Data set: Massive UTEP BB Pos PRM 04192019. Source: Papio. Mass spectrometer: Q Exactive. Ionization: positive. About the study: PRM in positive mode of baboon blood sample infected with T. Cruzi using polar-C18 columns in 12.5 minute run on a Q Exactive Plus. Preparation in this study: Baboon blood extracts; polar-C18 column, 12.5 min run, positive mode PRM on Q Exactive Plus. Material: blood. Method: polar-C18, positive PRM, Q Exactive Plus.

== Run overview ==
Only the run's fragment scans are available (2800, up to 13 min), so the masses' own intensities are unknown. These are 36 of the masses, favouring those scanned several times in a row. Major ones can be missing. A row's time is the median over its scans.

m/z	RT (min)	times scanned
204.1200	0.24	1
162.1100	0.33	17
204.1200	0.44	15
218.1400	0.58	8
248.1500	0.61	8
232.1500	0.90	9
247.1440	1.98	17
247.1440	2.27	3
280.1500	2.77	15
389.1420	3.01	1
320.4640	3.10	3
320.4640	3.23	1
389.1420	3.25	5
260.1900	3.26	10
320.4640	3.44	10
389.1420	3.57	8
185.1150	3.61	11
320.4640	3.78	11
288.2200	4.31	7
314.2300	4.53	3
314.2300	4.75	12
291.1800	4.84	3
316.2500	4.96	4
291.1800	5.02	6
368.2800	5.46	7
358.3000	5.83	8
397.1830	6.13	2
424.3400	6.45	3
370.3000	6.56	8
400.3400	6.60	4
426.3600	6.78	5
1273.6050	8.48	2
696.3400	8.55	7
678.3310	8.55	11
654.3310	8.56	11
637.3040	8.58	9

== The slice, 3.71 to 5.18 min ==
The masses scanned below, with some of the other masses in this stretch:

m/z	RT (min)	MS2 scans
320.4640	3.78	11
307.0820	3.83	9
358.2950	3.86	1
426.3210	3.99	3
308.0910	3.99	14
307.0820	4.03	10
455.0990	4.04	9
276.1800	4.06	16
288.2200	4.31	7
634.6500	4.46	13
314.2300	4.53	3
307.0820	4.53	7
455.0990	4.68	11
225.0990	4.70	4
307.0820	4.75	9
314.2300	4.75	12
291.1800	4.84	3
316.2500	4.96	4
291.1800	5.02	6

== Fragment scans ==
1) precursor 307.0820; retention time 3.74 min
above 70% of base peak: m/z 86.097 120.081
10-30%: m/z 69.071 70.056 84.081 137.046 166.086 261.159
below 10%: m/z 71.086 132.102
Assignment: Best ion formula, uncertain: C16H11N4O3+. The call may need more than this one scan.

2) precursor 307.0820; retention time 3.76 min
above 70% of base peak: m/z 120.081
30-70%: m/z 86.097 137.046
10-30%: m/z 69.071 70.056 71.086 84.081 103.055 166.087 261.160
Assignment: Best ion formula, uncertain: C16H11N4O3+. The call may need more than this one scan.

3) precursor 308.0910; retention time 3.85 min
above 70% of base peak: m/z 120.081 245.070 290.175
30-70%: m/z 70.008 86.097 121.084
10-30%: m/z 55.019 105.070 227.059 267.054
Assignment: Fragments with one fitting formula: 120.081 C8H10N+, 105.070 C8H9+, 86.097 C5H12N+, 55.019 C3H3O+.

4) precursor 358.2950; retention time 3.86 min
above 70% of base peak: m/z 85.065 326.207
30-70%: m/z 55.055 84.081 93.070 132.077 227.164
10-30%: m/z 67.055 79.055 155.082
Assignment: Best ion formula, uncertain: C20H40NO4+. This scan alone may not settle the call.
Peaks: 227.164: C13H23O3+; 93.070: C7H9+; 85.065: C5H9O+; 84.081: C5H10N+; 79.055: C6H7+; 67.055: C5H7+; 55.055: C4H7+

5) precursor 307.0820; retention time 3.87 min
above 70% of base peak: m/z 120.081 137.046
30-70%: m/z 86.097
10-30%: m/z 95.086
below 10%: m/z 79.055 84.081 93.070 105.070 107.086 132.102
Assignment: Fragments with one fitting formula: 120.081 C8H10N+, 107.086 C8H11+, 105.070 C8H9+, 95.086 C7H11+, 86.097 C5H12N+, 84.081 C5H10N+, 79.055 C6H7+.

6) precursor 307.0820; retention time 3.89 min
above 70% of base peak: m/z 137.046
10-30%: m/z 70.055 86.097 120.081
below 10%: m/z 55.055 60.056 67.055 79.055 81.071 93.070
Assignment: Best ion formula, uncertain: C16H11N4O3+. The call may need more than this one scan.
Peaks: 137.046: C5H5N4O+

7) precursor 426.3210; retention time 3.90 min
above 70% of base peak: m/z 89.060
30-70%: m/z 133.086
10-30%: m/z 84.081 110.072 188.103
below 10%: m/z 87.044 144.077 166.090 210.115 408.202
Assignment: Best ion formula, uncertain: C24H44NO5+.
Peaks: 87.044: C4H7O2+; 84.081: C5H10N+

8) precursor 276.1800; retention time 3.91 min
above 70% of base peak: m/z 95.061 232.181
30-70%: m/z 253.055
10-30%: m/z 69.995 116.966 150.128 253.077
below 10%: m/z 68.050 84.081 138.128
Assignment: Fragments with one fitting formula: 150.128 C10H16N+, 138.128 C9H16N+, 95.061 C5H7N2+, 84.081 C5H10N+, 68.050 C4H6N+.

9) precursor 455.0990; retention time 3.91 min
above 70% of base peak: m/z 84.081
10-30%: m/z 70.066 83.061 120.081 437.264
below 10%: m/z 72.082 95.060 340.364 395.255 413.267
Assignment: Fragments with one fitting formula: 120.081 C8H10N+, 95.060 C5H7N2+, 84.081 C5H10N+, 83.061 C4H7N2+, 72.082 C4H10N+, 70.066 C4H8N+.

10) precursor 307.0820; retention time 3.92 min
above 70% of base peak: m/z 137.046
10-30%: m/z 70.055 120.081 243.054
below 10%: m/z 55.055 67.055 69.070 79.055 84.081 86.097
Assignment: Fragments with one fitting formula: 120.081 C8H10N+, 86.097 C5H12N+, 84.081 C5H10N+, 79.055 C6H7+, 67.055 C5H7+, 55.055 C4H7+. Ranked ion formulas (unconfirmed): C16H11N4O3+, score 0.27.

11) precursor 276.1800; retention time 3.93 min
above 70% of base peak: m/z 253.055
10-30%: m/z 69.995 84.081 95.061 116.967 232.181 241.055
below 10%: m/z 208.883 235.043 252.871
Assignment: Fragments with one fitting formula: 95.061 C5H7N2+, 84.081 C5H10N+.

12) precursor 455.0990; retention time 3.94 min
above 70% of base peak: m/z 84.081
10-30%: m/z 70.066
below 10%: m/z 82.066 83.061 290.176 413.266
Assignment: Fragments with one fitting formula: 84.081 C5H10N+, 82.066 C5H8N+, 70.066 C4H8N+.

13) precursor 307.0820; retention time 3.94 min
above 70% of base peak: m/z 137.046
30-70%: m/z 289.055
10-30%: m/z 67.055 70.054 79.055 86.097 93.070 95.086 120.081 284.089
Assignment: Fragments with one fitting formula: 95.086 C7H11+, 93.070 C7H9+, 86.097 C5H12N+, 79.055 C6H7+, 67.055 C5H7+.

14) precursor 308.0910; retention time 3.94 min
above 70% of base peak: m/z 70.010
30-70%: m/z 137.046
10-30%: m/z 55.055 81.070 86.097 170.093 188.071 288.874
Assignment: Fragments with one fitting formula: 86.097 C5H12N+, 81.070 C6H9+, 55.055 C4H7+.

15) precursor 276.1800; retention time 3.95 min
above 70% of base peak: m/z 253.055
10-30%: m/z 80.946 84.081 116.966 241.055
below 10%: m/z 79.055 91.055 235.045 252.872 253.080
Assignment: Best ion formula, uncertain: C13H26NO5+. The call may need more than this one scan. Some main peaks are unassigned, so the spectrum may be mixed.

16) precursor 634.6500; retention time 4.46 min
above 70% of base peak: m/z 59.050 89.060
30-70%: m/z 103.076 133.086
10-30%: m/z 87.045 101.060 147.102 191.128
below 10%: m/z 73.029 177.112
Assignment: Fragments with one fitting formula: 89.060 C4H9O2+, 87.045 C4H7O2+, 73.029 C3H5O2+, 59.050 C3H7O+.

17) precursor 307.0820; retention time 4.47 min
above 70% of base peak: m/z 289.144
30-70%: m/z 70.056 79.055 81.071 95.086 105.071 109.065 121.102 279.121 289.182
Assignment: Best ion formula, uncertain: C16H11N4O3+. The call may need more than this one scan.

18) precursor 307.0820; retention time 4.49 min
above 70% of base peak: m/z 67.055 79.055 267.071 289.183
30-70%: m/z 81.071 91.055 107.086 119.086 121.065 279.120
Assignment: Best ion formula, uncertain: C16H11N4O3+. The call may need more than this one scan.

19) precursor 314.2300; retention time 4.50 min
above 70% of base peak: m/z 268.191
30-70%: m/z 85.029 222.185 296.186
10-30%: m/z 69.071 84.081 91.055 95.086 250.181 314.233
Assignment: Best ion formula, uncertain: C17H32NO4+. This scan alone may not settle the call.
Peaks: 314.233: C17H32NO4+ precursor; 268.191: C15H26NO3+ (loss of C2H6O); 250.181: C15H24NO2+; 222.185: C14H24NO+ (loss of C3H8O3); 95.086: C7H11+; 91.055: C7H7+; 85.029: C4H5O2+; 84.081: C5H10N+; 69.071: C5H9+

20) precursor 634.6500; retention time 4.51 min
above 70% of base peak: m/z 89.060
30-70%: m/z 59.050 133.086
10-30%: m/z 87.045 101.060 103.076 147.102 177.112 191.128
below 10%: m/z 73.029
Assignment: Fragments with one fitting formula: 89.060 C4H9O2+, 87.045 C4H7O2+, 73.029 C3H5O2+, 59.050 C3H7O+.

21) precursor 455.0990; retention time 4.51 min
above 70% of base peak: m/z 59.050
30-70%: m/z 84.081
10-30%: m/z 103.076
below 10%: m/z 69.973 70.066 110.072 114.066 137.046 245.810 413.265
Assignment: Fragments with one fitting formula: 84.081 C5H10N+, 70.066 C4H8N+, 59.050 C3H7O+.

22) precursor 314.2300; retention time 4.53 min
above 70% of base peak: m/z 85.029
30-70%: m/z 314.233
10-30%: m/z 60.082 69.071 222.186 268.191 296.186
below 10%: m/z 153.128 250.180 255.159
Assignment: Best ion formula, uncertain: C17H32NO4+.
Peaks: 314.233: C17H32NO4+ precursor; 268.191: C15H26NO3+ (loss of C2H6O); 255.159: C14H23O4+ (loss of C3H9N); 250.180: C15H24NO2+; 222.186: C14H24NO+ (loss of C3H8O3); 153.128: C10H17O+; 85.029: C4H5O2+; 69.071: C5H9+; 60.082: C3H10N+

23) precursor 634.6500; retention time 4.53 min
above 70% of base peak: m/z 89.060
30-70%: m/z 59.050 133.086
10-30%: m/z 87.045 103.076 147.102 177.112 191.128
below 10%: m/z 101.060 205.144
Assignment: Fragments with one fitting formula: 89.060 C4H9O2+, 87.045 C4H7O2+, 59.050 C3H7O+.

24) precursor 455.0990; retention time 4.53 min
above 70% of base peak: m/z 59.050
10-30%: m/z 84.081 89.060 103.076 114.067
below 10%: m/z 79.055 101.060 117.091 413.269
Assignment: Fragments with one fitting formula: 89.060 C4H9O2+, 84.081 C5H10N+, 59.050 C3H7O+.

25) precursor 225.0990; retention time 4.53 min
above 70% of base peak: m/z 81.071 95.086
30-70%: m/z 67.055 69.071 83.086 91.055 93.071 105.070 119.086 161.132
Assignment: Fragments with one fitting formula: 119.086 C9H11+, 105.070 C8H9+, 95.086 C7H11+, 93.071 C7H9+, 91.055 C7H7+, 83.086 C6H11+, 81.071 C6H9+, 69.071 C5H9+, 67.055 C5H7+. Ranked ion formulas (unconfirmed): C9H13N4O3+, score 0.12.

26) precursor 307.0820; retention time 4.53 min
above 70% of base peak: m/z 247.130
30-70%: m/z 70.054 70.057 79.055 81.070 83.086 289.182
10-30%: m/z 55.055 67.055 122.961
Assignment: Best ion formula, uncertain: C16H11N4O3+. The call may need more than this one scan.

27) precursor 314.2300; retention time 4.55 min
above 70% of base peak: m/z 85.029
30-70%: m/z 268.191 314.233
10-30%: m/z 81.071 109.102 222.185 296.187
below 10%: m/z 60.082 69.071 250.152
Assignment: Best ion formula, uncertain: C17H32NO4+.
Peaks: 314.233: C17H32NO4+ precursor; 268.191: C15H26NO3+ (loss of C2H6O); 222.185: C14H24NO+ (loss of C3H8O3); 109.102: C8H13+; 85.029: C4H5O2+; 81.071: C6H9+; 69.071: C5H9+; 60.082: C3H10N+

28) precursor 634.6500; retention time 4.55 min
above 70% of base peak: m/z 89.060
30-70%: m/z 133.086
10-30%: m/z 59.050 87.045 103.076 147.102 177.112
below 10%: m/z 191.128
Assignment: Fragments with one fitting formula: 89.060 C4H9O2+, 87.045 C4H7O2+, 59.050 C3H7O+.

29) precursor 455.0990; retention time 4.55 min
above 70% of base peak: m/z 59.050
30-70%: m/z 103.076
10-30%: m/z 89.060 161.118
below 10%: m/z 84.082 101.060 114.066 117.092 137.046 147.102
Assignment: Fragments with one fitting formula: 89.060 C4H9O2+, 84.082 C5H10N+, 59.050 C3H7O+.

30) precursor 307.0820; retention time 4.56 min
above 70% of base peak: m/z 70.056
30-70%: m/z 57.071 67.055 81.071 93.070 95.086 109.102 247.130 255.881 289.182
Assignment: Best ion formula, uncertain: C16H11N4O3+. The call may need more than this one scan.

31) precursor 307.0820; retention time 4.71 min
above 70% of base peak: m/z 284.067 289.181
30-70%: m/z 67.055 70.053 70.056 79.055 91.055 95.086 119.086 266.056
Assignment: Best ion formula, uncertain: C16H11N4O3+. The call may need more than this one scan.

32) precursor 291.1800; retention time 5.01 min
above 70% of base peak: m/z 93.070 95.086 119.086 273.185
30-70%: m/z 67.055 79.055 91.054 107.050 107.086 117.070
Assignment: Best ion formula, uncertain: C14H27O6+.
Peaks: 119.086: C9H11+; 117.070: C9H9+; 107.086: C8H11+; 107.050: C7H7O+; 95.086: C7H11+; 93.070: C7H9+; 91.054: C7H7+; 79.055: C6H7+; 67.055: C5H7+

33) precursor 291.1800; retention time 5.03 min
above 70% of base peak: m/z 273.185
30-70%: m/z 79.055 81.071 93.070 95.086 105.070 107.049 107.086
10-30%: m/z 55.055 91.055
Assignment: Fragments with one fitting formula: 107.086 C8H11+, 105.070 C8H9+, 95.086 C7H11+, 93.070 C7H9+, 91.055 C7H7+, 81.071 C6H9+, 79.055 C6H7+, 55.055 C4H7+.

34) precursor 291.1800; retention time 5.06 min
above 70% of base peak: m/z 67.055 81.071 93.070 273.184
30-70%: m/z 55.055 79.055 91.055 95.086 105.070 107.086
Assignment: Likely formula C14H26O6 ([M+H]+, ion C14H27O6+). This scan alone may not settle the call.
Structure candidates for C14H26O6 [M+H]+, most likely first: 6-[2-(2-butoxyethoxy)ethoxy]-6-oxohexanoic acid, CCCCOCCOCCOC(=O)CCCCC(=O)O 0.42; other 0.58
Peaks: 107.086: C8H11+; 105.070: C8H9+; 95.086: C7H11+; 93.070: C7H9+; 91.055: C7H7+; 81.071: C6H9+; 79.055: C6H7+; 67.055: C5H7+; 55.055: C4H7+

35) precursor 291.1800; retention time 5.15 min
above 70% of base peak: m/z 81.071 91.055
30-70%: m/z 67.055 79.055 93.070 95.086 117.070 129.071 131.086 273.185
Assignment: Best ion formula, uncertain: C14H27O6+.
Peaks: 131.086: C10H11+; 129.071: C10H9+; 117.070: C9H9+; 95.086: C7H11+; 93.070: C7H9+; 91.055: C7H7+; 81.071: C6H9+; 79.055: C6H7+; 67.055: C5H7+

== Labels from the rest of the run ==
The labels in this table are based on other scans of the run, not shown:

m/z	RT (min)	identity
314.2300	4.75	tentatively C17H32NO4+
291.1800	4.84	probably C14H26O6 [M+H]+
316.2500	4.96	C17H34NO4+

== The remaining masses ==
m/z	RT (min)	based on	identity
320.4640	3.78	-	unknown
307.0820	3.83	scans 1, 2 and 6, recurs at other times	tentatively C16H11N4O3+ (perhaps background, or a peak's tail)
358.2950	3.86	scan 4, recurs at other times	tentatively C20H40NO4+ (perhaps background, or a peak's tail)
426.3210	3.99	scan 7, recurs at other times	tentatively C24H44NO5+ (perhaps background, or a peak's tail)
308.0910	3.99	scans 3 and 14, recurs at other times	unknown (perhaps background, or a peak's tail)
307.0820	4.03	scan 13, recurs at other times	unknown (perhaps background, or a peak's tail)
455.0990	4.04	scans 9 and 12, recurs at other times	unknown (perhaps background, or a peak's tail)
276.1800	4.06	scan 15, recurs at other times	tentatively C13H26NO5+ (the spectrum may be mixed) (perhaps background, or a peak's tail)
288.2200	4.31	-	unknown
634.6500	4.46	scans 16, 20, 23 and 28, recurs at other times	unknown (perhaps background, or a peak's tail)
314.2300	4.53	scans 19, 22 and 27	tentatively C17H32NO4+
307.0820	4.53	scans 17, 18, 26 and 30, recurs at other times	tentatively C16H11N4O3+ (perhaps background, or a peak's tail)
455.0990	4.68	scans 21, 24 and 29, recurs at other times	unknown (perhaps background, or a peak's tail)
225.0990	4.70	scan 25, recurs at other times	unknown (perhaps background, or a peak's tail)
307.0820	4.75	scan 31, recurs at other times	tentatively C16H11N4O3+ (perhaps background, or a peak's tail)
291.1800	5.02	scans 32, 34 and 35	probably C14H26O6 [M+H]+